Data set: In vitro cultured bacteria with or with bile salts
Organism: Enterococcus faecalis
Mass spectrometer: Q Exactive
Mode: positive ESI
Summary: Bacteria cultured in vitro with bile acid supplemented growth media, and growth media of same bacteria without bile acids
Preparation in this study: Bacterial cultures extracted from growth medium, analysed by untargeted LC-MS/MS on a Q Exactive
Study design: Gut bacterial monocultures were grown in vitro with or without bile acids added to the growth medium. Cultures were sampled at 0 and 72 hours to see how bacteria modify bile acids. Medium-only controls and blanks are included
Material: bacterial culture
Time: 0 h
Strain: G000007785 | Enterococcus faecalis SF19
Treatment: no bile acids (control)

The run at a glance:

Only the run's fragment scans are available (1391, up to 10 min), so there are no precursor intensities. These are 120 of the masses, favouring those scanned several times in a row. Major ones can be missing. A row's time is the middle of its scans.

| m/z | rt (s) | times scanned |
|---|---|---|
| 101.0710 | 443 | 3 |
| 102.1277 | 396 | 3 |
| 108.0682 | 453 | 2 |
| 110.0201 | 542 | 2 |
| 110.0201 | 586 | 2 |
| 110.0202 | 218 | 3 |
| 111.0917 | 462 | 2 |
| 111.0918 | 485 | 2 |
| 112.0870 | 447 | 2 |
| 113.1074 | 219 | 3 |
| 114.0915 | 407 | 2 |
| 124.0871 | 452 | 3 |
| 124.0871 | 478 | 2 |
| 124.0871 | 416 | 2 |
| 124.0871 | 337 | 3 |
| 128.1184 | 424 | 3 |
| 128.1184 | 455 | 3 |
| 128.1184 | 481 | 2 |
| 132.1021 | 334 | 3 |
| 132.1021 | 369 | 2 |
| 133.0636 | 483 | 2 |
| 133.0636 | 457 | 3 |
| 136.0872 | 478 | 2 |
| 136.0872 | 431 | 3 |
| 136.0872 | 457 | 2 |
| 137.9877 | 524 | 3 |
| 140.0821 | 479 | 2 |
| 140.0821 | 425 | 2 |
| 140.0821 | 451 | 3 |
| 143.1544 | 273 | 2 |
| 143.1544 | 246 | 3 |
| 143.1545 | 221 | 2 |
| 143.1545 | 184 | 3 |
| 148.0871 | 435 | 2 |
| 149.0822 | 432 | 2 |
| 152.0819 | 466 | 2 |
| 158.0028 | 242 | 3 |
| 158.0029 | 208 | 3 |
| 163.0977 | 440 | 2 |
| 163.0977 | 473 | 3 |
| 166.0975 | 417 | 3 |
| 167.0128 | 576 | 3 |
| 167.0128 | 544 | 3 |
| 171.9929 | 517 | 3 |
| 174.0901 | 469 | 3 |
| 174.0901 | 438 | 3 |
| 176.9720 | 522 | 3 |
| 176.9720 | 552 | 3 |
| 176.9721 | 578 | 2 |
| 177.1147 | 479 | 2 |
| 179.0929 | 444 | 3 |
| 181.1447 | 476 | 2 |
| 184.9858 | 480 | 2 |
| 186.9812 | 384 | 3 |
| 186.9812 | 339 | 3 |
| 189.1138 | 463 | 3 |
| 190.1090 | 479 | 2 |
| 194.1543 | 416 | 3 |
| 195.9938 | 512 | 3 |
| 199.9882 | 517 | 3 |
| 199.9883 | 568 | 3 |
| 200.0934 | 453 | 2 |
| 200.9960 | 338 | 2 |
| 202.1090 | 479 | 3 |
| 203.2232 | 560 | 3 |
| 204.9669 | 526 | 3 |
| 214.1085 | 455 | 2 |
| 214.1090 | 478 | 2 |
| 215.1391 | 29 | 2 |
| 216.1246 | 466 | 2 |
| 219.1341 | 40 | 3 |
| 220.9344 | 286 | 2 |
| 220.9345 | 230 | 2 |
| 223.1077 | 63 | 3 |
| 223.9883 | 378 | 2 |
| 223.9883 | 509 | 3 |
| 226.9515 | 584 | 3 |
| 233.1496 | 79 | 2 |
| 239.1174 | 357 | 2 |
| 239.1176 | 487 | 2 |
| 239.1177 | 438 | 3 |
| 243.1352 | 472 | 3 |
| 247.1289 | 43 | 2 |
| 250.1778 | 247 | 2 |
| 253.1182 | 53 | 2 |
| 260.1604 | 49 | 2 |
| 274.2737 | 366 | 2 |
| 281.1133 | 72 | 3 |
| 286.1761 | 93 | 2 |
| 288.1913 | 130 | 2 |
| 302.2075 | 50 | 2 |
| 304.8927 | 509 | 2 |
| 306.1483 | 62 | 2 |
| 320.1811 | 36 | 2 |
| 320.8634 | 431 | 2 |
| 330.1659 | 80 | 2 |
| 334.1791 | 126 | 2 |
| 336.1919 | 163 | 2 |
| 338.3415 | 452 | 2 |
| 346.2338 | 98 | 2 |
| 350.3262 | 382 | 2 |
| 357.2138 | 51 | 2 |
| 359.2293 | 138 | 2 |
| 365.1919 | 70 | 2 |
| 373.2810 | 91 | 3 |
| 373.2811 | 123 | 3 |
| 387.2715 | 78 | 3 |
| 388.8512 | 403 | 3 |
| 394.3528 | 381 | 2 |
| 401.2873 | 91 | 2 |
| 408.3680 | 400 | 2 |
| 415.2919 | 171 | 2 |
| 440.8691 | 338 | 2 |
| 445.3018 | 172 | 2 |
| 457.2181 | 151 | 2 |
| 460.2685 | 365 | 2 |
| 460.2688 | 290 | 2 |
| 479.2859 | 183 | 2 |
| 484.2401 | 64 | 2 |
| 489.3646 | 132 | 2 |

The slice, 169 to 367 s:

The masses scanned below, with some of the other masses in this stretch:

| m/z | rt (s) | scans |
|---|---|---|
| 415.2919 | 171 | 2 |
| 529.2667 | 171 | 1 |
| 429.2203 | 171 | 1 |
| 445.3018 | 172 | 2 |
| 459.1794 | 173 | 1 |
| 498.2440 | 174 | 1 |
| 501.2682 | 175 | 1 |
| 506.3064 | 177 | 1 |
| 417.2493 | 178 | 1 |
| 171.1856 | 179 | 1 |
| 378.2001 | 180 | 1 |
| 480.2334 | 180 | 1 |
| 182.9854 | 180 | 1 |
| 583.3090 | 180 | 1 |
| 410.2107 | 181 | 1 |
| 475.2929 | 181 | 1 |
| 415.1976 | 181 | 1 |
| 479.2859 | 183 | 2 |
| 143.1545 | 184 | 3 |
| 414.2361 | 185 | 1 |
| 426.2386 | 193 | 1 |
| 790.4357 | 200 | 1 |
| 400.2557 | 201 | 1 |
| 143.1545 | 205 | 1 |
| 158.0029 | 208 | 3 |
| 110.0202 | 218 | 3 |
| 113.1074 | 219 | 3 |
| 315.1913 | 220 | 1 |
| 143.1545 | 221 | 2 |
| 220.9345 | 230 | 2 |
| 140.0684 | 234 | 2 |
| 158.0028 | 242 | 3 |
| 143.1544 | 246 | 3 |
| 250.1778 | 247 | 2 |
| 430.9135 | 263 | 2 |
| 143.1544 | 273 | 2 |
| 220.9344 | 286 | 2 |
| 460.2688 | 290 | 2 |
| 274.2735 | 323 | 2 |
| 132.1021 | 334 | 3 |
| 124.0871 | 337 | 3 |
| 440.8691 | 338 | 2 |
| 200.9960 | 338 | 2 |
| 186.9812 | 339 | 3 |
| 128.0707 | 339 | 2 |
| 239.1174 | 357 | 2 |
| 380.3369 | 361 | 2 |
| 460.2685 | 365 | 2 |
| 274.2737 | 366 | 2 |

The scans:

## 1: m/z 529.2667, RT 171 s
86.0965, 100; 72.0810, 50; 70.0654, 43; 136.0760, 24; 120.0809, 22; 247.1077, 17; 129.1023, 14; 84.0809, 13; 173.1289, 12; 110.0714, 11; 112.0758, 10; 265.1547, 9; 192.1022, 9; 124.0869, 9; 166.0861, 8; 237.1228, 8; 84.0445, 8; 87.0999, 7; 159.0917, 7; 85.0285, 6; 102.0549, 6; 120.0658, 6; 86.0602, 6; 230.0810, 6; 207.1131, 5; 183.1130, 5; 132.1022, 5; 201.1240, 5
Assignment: Best ion formula, uncertain: C27H37N4O7+. This spectrum alone may not be enough to confirm it.
Assigned peaks:
70.0654 = C4H8N+
72.0810 = C4H10N+
84.0445 = C4H6NO+
84.0809 = C5H10N+
85.0285 = C4H5O2+
86.0602 = C4H8NO+
86.0965 = C5H12N+
102.0549 = C4H8NO2+
110.0714 = C5H8N3+
112.0758 = C6H10NO+
120.0658 = C4H10NO3+
120.0809 = C8H10N+
124.0869 = C6H10N3+
132.1022 = C6H14NO2+
136.0760 = C8H10NO+
159.0917 = C10H11N2+
166.0861 = C9H12NO2+
173.1289 = C8H17N2O2+
183.1130 = C9H15N2O2+
192.1022 = C11H14NO2+
201.1240 = C9H17N2O3+
207.1131 = C11H15N2O2+
230.0810 = C13H12NO3+
237.1228 = C12H17N2O3+
247.1077 = C13H15N2O3+
265.1547 = C14H21N2O3+

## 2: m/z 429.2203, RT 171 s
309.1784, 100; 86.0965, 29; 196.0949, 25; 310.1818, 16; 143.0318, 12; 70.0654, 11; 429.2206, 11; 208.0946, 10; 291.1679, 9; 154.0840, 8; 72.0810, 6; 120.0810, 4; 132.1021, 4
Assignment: Low-mass fragments fit 86.0965 C5H12N+, 72.0810 C4H10N+, 70.0654 C4H8N+. Commonly read as 86.0965 (leucine or isoleucine immonium), though other structures fit.

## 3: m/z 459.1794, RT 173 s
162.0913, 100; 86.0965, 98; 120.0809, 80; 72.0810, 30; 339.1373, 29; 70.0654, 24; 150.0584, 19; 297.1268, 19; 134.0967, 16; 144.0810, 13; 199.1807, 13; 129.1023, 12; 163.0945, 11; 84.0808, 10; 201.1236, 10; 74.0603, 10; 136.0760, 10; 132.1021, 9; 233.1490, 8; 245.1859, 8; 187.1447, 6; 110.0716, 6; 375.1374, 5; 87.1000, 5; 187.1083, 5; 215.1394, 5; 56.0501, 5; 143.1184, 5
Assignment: Tentative formulas, best first: C20H31N2O8S+ 0.65. If C20H31N2O8S+: assigned product ions: 375.1374 C19H23N2O4S+, 339.1373 C16H23N2O4S+, 297.1268 C14H21N2O3S+, 245.1859 C12H25N2O3+, 233.1490 C10H21N2O4+, 215.1394 C10H19N2O3+, 201.1236 C9H17N2O3+, 199.1807 C11H23N2O+, 187.1447 C9H19N2O2+, 187.1083 C8H15N2O3+, 162.0913 C10H12NO+, 150.0584 C5H12NO2S+, 144.0810 C10H10N+, 143.1184 C7H15N2O+, 136.0760 C8H10NO+, 134.0967 C9H12N+, 132.1021 C6H14NO2+, 120.0809 C8H10N+, 86.0965 C5H12N+, 84.0808 C5H10N+, 74.0603 C3H8NO+, 72.0810 C4H10N+, 70.0654 C4H8N+, 56.0501 C3H6N+. Neutral losses: C6H10O5 to 297.1268.

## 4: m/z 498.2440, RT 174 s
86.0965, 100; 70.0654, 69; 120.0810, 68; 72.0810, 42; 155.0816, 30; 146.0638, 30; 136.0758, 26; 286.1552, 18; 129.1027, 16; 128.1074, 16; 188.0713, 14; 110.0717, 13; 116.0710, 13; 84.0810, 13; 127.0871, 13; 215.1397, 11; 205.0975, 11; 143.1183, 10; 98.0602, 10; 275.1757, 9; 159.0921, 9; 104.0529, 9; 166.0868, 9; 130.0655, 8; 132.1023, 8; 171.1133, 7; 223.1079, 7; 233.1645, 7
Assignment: Best ion formula, uncertain: C23H36N3O9+. This scan alone may not settle the call.
Assigned peaks:
70.0654 = C4H8N+
72.0810 = C4H10N+
84.0810 = C5H10N+
86.0965 = C5H12N+
98.0602 = C5H8NO+
110.0717 = C5H8N3+
116.0710 = C5H10NO2+
120.0810 = C8H10N+
127.0871 = C6H11N2O+
128.1074 = C7H14NO+
130.0655 = C9H8N+
132.1023 = C6H14NO2+
136.0758 = C8H10NO+
143.1183 = C7H15N2O+
155.0816 = C7H11N2O2+
159.0921 = C10H11N2+
166.0868 = C9H12NO2+
171.1133 = C8H15N2O2+
188.0713 = C11H10NO2+
205.0975 = C11H13N2O2+
215.1397 = C10H19N2O3+
223.1079 = C11H15N2O3+
233.1645 = C14H21N2O+
275.1757 = C16H23N2O2+
286.1552 = C16H20N3O2+

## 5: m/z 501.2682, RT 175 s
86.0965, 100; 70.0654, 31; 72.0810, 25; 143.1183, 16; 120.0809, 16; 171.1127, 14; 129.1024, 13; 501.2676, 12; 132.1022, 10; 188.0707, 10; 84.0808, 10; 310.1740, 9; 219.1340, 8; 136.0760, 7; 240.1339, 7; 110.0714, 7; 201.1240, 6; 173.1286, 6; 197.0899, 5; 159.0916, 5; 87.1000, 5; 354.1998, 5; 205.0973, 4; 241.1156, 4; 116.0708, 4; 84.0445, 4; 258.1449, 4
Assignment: Likely formula C24H38N4O6 ([M+Na]+, ion C24H38N4NaO6+). Another ion of the same compound would help confirm this.
Assigned peaks:
70.0654 = C4H8N+
72.0810 = C4H10N+
84.0445 = C4H6NO+
84.0808 = C5H10N+
86.0965 = C5H12N+
110.0714 = C5H8N3+
116.0708 = C5H10NO2+
120.0809 = C8H10N+
132.1022 = C6H14NO2+
136.0760 = C8H10NO+
143.1183 = C7H15N2O+
159.0916 = C10H11N2+
171.1127 = C8H15N2O2+
173.1286 = C8H17N2O2+
188.0707 = C11H10NO2+
197.0899 = C7H14N2NaO3+
201.1240 = C9H17N2O3+
205.0973 = C11H13N2O2+
219.1340 = C9H19N2O4+
240.1339 = C11H18N3O3+
241.1156 = C9H18N2NaO4+
258.1449 = C11H20N3O4+
310.1740 = C13H25N3NaO4+
354.1998 = C15H29N3NaO5+
501.2676 = C24H38N4NaO6+ precursor

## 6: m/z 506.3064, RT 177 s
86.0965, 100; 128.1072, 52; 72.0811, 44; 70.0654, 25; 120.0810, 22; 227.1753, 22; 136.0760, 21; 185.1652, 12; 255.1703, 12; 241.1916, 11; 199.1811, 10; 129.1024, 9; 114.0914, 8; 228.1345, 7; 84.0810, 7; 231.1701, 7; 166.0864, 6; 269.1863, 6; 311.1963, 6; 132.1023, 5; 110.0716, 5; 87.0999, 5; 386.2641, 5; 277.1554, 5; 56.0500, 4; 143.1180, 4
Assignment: Low-mass fragments fit 136.0760 C8H10NO+, 132.1023 C6H14NO2+, 128.1072 C7H14NO+, 120.0810 C8H10N+, 114.0914 C6H12NO+, 110.0716 C5H8N3+, 86.0965 C5H12N+, 84.0810 C5H10N+, 72.0811 C4H10N+, 70.0654 C4H8N+. Commonly read as 136.0760 (tyrosine immonium), 120.0810 (phenylalanine immonium), 86.0965 (leucine or isoleucine immonium), though other structures fit.

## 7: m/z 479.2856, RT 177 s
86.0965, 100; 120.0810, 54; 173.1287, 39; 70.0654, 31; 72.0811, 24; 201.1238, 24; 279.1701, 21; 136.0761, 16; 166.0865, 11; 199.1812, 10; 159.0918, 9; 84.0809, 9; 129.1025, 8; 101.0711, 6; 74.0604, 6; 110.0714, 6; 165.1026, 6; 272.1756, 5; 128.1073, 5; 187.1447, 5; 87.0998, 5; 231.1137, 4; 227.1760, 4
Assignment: Likely formula C24H38N4O6 ([M+H]+, ion C24H39N4O6+). This scan alone may not settle the call.
Assigned peaks:
70.0654 = C4H8N+
72.0811 = C4H10N+
74.0604 = C3H8NO+
84.0809 = C5H10N+
86.0965 = C5H12N+
101.0711 = C4H9N2O+
110.0714 = C5H8N3+
120.0810 = C8H10N+
128.1073 = C7H14NO+
136.0761 = C8H10NO+
159.0918 = C10H11N2+
165.1026 = C9H13N2O+
166.0865 = C9H12NO2+
173.1287 = C8H17N2O2+
187.1447 = C9H19N2O2+
199.1812 = C11H23N2O+
201.1238 = C9H17N2O3+
227.1760 = C12H23N2O2+
231.1137 = C13H15N2O2+
272.1756 = C16H22N3O+
279.1701 = C15H23N2O3+

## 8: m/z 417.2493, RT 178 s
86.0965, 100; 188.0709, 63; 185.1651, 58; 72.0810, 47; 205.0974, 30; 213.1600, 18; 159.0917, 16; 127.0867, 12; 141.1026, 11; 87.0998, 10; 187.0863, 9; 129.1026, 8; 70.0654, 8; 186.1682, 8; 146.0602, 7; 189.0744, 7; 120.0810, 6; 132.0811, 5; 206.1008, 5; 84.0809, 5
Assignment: Tentatively CCC(C)C(N)C(=O)NC(C(=O)NC(Cc1c[nH]c2ccccc12)C(=O)O)C(C)C or a related isomer (C22H32N4O4, [M+H]+). Likely class: Polypeptides.
Chance of each structure for C22H32N4O4 [M+H]+:
CCC(C)C(N)C(=O)NC(C(=O)NC(Cc1c[nH]c2ccccc12)C(=O)O)C(C)C (0.15)
CCC(C)C(NC(=O)C(N)C(C)C)C(=O)NC(Cc1c[nH]c2ccccc12)C(=O)O (0.08)
CC(C)CC(N)C(=O)NC(C(=O)NC(Cc1c[nH]c2ccccc12)C(=O)O)C(C)C (0.08)
other (0.69)
Assigned peaks:
70.0654 = C4H8N+
72.0810 = C4H10N+
84.0809 = C5H10N+
86.0965 = C5H12N+
120.0810 = C8H10N+
127.0867 = C6H11N2O+
132.0811 = C9H10N+
141.1026 = C7H13N2O+
146.0602 = C9H8NO+
159.0917 = C10H11N2+
185.1651 = C10H21N2O+
187.0863 = C11H11N2O+
188.0709 = C11H10NO2+
205.0974 = C11H13N2O2+
213.1600 = C11H21N2O2+

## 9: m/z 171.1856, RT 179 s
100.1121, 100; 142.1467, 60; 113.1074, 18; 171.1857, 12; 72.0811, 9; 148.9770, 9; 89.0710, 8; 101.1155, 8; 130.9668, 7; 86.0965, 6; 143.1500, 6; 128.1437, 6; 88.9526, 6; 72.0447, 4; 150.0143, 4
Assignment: Likely formula C10H22N2 ([M+H]+, ion C10H23N2+).
Chance of each structure for C10H22N2 [M+H]+:
N,N,N',N'-tetraethylethene-1,2-diamine, CCN(C=CN(CC)CC)CC (0.17)
other (0.83)
Assigned peaks:
72.0811 = C4H10N+
86.0965 = C5H12N+
100.1121 = C6H14N+
113.1074 = C6H13N2+
128.1437 = C8H18N+
171.1857 = C10H23N2+ precursor

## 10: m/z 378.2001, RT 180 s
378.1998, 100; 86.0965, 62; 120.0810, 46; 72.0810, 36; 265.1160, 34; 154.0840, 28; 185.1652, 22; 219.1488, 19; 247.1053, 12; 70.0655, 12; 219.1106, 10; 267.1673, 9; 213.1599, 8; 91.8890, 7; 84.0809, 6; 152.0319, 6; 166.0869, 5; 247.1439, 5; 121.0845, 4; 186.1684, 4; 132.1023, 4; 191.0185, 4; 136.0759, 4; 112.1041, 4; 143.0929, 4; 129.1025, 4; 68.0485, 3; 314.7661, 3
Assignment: Likely formula C17H29N3O5 ([M+Na]+, ion C17H29N3NaO5+).
Assigned peaks:
70.0655 = C4H8N+
72.0810 = C4H10N+
84.0809 = C5H10N+
86.0965 = C5H12N+
120.0810 = C8H10N+
132.1023 = C6H14NO2+
136.0759 = C8H10NO+
152.0319 = C5H7NNaO3+
154.0840 = C6H13NNaO2+
166.0869 = C9H12NO2+
185.1652 = C10H21N2O+
213.1599 = C11H21N2O2+
219.1106 = C10H16N2NaO2+
219.1488 = C13H19N2O+
247.1053 = C11H16N2NaO3+
247.1439 = C14H19N2O2+
265.1160 = C11H18N2NaO4+
267.1673 = C12H24N2NaO3+
378.1998 = C17H29N3NaO5+ precursor

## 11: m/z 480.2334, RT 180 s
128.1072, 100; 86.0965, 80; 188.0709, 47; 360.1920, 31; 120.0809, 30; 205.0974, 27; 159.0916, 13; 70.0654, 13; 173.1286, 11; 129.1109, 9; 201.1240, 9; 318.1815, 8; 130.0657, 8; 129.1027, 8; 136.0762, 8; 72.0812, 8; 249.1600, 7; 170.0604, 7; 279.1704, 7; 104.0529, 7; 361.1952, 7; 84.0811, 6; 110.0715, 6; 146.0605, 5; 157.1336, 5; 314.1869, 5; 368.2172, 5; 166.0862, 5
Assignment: Likely formula C23H33N3O8 ([M+H]+, ion C23H34N3O8+).
Assigned peaks:
70.0654 = C4H8N+
72.0812 = C4H10N+
84.0811 = C5H10N+
86.0965 = C5H12N+
110.0715 = C5H8N3+
120.0809 = C8H10N+
128.1072 = C7H14NO+
130.0657 = C9H8N+
136.0762 = C8H10NO+
146.0605 = C9H8NO+
157.1336 = C8H17N2O+
159.0916 = C10H11N2+
166.0862 = C9H12NO2+
170.0604 = C11H8NO+
173.1286 = C8H17N2O2+
188.0709 = C11H10NO2+
201.1240 = C9H17N2O3+
205.0974 = C11H13N2O2+
249.1600 = C14H21N2O2+
279.1704 = C15H23N2O3+
314.1869 = C18H24N3O2+
318.1815 = C17H24N3O3+
360.1920 = C19H26N3O4+
368.2172 = C18H30N3O5+

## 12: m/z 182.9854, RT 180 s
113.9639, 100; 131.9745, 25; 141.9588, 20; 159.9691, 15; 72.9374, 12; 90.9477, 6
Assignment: Reads as inorganic or metal-containing ion.

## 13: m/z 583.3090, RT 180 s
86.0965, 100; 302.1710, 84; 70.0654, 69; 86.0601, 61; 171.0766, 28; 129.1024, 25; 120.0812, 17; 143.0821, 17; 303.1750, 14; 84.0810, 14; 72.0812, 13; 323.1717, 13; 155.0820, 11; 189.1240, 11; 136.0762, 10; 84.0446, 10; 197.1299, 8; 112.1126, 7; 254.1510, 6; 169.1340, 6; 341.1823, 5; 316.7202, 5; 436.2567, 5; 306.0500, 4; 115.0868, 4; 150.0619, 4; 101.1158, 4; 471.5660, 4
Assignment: Likely formula C26H42N6O9 ([M+H]+, ion C26H43N6O9+).
Assigned peaks:
70.0654 = C4H8N+
72.0812 = C4H10N+
84.0446 = C4H6NO+
84.0810 = C5H10N+
86.0601 = C4H8NO+
86.0965 = C5H12N+
112.1126 = C7H14N+
115.0868 = C5H11N2O+
120.0812 = C8H10N+
136.0762 = C8H10NO+
143.0821 = C6H11N2O2+
155.0820 = C7H11N2O2+
169.1340 = C9H17N2O+
171.0766 = C7H11N2O3+
189.1240 = C8H17N2O3+
254.1510 = C12H20N3O3+
302.1710 = C13H24N3O5+
323.1717 = C15H23N4O4+
341.1823 = C15H25N4O5+
436.2567 = C21H34N5O5+

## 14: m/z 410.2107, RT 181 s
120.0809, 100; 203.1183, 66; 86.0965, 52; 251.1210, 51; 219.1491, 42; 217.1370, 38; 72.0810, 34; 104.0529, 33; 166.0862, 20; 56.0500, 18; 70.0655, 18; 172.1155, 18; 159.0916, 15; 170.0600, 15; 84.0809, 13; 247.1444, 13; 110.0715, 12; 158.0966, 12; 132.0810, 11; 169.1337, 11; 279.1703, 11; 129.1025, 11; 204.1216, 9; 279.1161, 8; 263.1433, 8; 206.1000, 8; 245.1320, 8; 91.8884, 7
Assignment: Tentatively Met-Leu-Phe acetate salt, CSCCC(N)C(=O)NC(CC(C)C)C(=O)NC(Cc1ccccc1)C(=O)O or a related isomer (C20H31N3O4S, [M+H]+).
Assigned peaks:
56.0500 = C3H6N+
70.0655 = C4H8N+
72.0810 = C4H10N+
84.0809 = C5H10N+
86.0965 = C5H12N+
104.0529 = C4H10NS+
110.0715 = C5H8N3+
120.0809 = C8H10N+
132.0810 = C9H10N+
158.0966 = C11H12N+
159.0916 = C10H11N2+
166.0862 = C9H12NO2+
169.1337 = C9H17N2O+
172.1155 = C9H18NS+
203.1183 = C12H15N2O+
206.1000 = C12H16NS+
217.1370 = C10H21N2OS+
219.1491 = C13H19N2O+
247.1444 = C14H19N2O2+
251.1210 = C13H19N2OS+
279.1161 = C14H19N2O2S+
279.1703 = C15H23N2O3+

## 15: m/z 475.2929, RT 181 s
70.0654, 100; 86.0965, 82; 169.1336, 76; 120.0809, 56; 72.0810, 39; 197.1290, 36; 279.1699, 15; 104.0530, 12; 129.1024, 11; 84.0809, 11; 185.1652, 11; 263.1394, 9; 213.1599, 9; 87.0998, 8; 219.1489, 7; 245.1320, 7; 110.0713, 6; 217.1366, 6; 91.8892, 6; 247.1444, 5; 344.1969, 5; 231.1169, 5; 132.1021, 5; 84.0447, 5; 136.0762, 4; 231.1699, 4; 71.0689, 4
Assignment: Likely formula C25H38N4O5 ([M+H]+, ion C25H39N4O5+). This scan alone may not settle the call.
Chance of each structure for C25H38N4O5 [M+H]+:
CCC(C)C(NC(=O)C1CCCN1C(=O)C(Cc1ccccc1)NC(=O)C(N)C(C)C)C(=O)O (in silico) (0.11)
CC(C)CC(NC(=O)C1CCCN1C(=O)C(Cc1ccccc1)NC(=O)C(N)C(C)C)C(=O)O (in silico) (0.04)
other (0.85)
Assigned peaks:
70.0654 = C4H8N+
72.0810 = C4H10N+
84.0447 = C4H6NO+
84.0809 = C5H10N+
86.0965 = C5H12N+
110.0713 = C5H8N3+
120.0809 = C8H10N+
132.1021 = C6H14NO2+
136.0762 = C8H10NO+
169.1336 = C9H17N2O+
185.1652 = C10H21N2O+
197.1290 = C10H17N2O2+
213.1599 = C11H21N2O2+
219.1489 = C13H19N2O+
231.1169 = C18H15+
231.1699 = C11H23N2O3+
245.1320 = C19H17+
247.1444 = C14H19N2O2+
263.1394 = C14H19N2O3+
279.1699 = C15H23N2O3+
344.1969 = C19H26N3O3+

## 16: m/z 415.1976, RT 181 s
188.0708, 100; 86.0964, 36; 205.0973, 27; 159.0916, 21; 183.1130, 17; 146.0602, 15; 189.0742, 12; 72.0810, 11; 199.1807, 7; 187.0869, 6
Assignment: Likely formula C21H26N4O5 ([M+H]+, ion C21H27N4O5+).
Chance of each structure for C21H26N4O5 [M+H]+:
CC(C)C(NC(=O)C1CCC(=O)N1)C(=O)NC(Cc1c[nH]c2ccccc12)C(=O)O (in silico) (0.14)
other (0.86)
Assigned peaks:
72.0810 = C4H10N+
86.0964 = C5H12N+
146.0602 = C9H8NO+
159.0916 = C10H11N2+
183.1130 = C9H15N2O2+
187.0869 = C11H11N2O+
188.0708 = C11H10NO2+
205.0973 = C11H13N2O2+

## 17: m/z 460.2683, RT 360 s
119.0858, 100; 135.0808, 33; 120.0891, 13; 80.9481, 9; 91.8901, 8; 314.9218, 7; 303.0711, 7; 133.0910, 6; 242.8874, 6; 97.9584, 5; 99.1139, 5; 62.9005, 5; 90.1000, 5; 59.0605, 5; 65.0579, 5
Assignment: Best ion formula, uncertain: C26H38NO6+. This scan alone may not settle the call.
Assigned peaks:
119.0858 = C9H11+
135.0808 = C9H11O+

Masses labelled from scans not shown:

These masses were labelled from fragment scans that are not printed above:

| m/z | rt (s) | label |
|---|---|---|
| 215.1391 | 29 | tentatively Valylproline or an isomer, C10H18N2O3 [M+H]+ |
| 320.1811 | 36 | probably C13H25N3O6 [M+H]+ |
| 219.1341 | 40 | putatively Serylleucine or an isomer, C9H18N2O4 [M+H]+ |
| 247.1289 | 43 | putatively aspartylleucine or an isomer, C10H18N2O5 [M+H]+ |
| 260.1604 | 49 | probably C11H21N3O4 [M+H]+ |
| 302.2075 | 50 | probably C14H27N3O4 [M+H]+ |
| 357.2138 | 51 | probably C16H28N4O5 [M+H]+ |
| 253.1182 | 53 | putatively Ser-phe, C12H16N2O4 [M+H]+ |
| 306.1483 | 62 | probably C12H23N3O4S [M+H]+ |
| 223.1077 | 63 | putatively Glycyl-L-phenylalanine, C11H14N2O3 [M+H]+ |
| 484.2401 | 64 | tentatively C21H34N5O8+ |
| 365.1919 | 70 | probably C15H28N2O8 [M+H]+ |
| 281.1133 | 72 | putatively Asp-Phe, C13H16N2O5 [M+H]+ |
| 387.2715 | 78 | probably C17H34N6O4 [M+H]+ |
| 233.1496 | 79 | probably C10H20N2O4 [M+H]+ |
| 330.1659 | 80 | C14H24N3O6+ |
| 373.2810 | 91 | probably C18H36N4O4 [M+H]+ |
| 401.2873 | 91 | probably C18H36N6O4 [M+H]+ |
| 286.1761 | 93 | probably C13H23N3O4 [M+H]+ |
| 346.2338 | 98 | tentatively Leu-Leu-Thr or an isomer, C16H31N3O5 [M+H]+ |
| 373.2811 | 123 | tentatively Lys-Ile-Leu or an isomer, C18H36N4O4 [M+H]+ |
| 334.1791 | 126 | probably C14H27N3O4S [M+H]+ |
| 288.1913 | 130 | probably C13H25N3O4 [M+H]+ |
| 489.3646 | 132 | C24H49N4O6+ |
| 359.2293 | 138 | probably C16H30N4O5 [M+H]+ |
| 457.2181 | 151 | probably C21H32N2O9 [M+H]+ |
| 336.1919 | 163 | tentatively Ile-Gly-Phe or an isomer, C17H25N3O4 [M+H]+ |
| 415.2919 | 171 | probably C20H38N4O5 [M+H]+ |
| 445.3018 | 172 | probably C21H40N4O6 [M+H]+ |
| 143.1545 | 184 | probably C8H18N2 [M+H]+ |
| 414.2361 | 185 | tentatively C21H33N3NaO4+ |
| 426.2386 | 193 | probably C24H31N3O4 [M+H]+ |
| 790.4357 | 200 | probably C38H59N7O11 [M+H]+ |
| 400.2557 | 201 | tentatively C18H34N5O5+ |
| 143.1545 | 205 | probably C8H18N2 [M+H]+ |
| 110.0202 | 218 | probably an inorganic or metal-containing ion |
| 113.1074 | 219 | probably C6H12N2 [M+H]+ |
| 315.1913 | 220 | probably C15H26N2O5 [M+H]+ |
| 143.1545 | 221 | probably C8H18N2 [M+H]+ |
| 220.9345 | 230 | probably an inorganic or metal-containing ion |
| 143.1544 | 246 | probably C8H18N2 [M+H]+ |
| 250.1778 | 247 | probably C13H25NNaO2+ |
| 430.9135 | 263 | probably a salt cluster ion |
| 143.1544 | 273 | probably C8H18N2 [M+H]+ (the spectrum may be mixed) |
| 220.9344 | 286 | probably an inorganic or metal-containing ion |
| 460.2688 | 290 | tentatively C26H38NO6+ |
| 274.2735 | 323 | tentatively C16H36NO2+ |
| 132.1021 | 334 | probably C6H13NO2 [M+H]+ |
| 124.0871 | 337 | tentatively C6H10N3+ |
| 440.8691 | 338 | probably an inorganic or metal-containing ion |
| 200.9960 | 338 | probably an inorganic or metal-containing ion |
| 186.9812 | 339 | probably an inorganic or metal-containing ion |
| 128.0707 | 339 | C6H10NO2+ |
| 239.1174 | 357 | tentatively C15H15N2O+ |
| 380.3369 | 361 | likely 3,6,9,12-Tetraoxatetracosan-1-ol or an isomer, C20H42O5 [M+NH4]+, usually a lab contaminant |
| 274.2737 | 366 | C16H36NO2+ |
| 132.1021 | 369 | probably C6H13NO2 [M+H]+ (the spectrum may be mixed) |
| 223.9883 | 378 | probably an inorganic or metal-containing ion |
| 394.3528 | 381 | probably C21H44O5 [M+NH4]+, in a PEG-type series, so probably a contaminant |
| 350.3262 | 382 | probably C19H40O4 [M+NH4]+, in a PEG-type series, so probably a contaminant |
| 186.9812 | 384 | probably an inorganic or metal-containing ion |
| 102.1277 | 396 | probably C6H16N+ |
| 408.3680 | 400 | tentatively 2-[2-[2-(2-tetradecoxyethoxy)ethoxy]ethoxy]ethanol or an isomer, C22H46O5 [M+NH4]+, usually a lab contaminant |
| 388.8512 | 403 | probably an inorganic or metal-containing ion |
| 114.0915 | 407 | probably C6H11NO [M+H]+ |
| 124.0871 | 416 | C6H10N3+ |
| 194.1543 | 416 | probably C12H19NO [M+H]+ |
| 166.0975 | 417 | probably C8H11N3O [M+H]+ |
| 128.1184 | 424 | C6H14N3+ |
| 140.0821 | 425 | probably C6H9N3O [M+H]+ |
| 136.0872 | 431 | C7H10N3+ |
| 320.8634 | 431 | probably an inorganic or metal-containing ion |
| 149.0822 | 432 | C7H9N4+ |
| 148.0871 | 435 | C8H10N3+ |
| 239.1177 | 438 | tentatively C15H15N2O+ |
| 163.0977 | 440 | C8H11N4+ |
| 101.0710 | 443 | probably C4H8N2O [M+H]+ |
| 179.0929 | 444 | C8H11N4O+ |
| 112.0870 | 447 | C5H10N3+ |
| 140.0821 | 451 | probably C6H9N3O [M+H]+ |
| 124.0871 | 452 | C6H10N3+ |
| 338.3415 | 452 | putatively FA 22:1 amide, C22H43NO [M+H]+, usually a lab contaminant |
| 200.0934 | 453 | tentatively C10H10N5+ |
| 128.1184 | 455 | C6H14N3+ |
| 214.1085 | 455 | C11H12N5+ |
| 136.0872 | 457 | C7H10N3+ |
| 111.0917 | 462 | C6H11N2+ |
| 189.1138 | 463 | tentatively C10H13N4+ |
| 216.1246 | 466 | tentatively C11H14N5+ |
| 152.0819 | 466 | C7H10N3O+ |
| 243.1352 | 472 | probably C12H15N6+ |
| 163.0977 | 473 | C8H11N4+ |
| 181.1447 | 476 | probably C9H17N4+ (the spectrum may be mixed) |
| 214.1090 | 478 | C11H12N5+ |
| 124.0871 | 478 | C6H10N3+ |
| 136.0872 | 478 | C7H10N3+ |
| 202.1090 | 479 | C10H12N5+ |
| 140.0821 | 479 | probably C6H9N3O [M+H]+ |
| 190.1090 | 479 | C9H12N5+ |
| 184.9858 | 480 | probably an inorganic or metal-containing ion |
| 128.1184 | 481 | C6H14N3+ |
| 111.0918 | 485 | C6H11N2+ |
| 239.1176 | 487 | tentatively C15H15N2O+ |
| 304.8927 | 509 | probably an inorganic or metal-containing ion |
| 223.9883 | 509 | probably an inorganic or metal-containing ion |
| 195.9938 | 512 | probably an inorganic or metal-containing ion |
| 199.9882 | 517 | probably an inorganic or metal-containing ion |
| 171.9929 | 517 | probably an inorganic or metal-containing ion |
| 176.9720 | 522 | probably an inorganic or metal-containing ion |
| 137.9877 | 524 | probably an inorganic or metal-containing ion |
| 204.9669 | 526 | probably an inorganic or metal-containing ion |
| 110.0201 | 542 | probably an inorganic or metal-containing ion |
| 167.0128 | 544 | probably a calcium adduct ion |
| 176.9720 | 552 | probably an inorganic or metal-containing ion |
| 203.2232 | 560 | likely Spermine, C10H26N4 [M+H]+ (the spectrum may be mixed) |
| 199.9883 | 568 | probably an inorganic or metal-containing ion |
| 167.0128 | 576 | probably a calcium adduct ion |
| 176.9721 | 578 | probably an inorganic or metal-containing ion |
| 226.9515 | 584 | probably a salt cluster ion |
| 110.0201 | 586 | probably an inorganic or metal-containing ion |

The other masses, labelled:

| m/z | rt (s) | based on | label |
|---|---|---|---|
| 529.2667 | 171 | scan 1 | tentatively C27H37N4O7+ |
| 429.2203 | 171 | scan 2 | unassigned |
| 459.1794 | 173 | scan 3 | unassigned |
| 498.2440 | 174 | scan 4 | tentatively C23H36N3O9+ |
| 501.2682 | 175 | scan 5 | probably C24H38N4O6 [M+Na]+ |
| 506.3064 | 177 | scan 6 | unassigned |
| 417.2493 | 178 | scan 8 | tentatively CCC(C)C(N)C(=O)NC(C(=O)NC(Cc1c[nH]c2ccccc12)C(=O)O)C(C)C or an isomer, C22H32N4O4 [M+H]+ |
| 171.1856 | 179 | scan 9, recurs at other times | probably C10H22N2 [M+H]+ (perhaps background, or a peak's tail) |
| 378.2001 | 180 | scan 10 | probably C17H29N3O5 [M+Na]+ |
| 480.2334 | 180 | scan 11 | probably C23H33N3O8 [M+H]+ |
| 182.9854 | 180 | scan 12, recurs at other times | probably an inorganic or metal-containing ion (perhaps background, or a peak's tail) |
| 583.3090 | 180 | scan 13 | probably C26H42N6O9 [M+H]+ |
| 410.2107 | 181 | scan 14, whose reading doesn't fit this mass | unassigned |
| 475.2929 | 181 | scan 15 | probably C25H38N4O5 [M+H]+ |
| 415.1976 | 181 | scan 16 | probably C21H26N4O5 [M+H]+ |
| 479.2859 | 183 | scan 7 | probably C24H38N4O6 [M+H]+ |
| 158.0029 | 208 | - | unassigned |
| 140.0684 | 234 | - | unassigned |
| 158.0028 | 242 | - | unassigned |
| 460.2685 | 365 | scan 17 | tentatively C26H38NO6+ |
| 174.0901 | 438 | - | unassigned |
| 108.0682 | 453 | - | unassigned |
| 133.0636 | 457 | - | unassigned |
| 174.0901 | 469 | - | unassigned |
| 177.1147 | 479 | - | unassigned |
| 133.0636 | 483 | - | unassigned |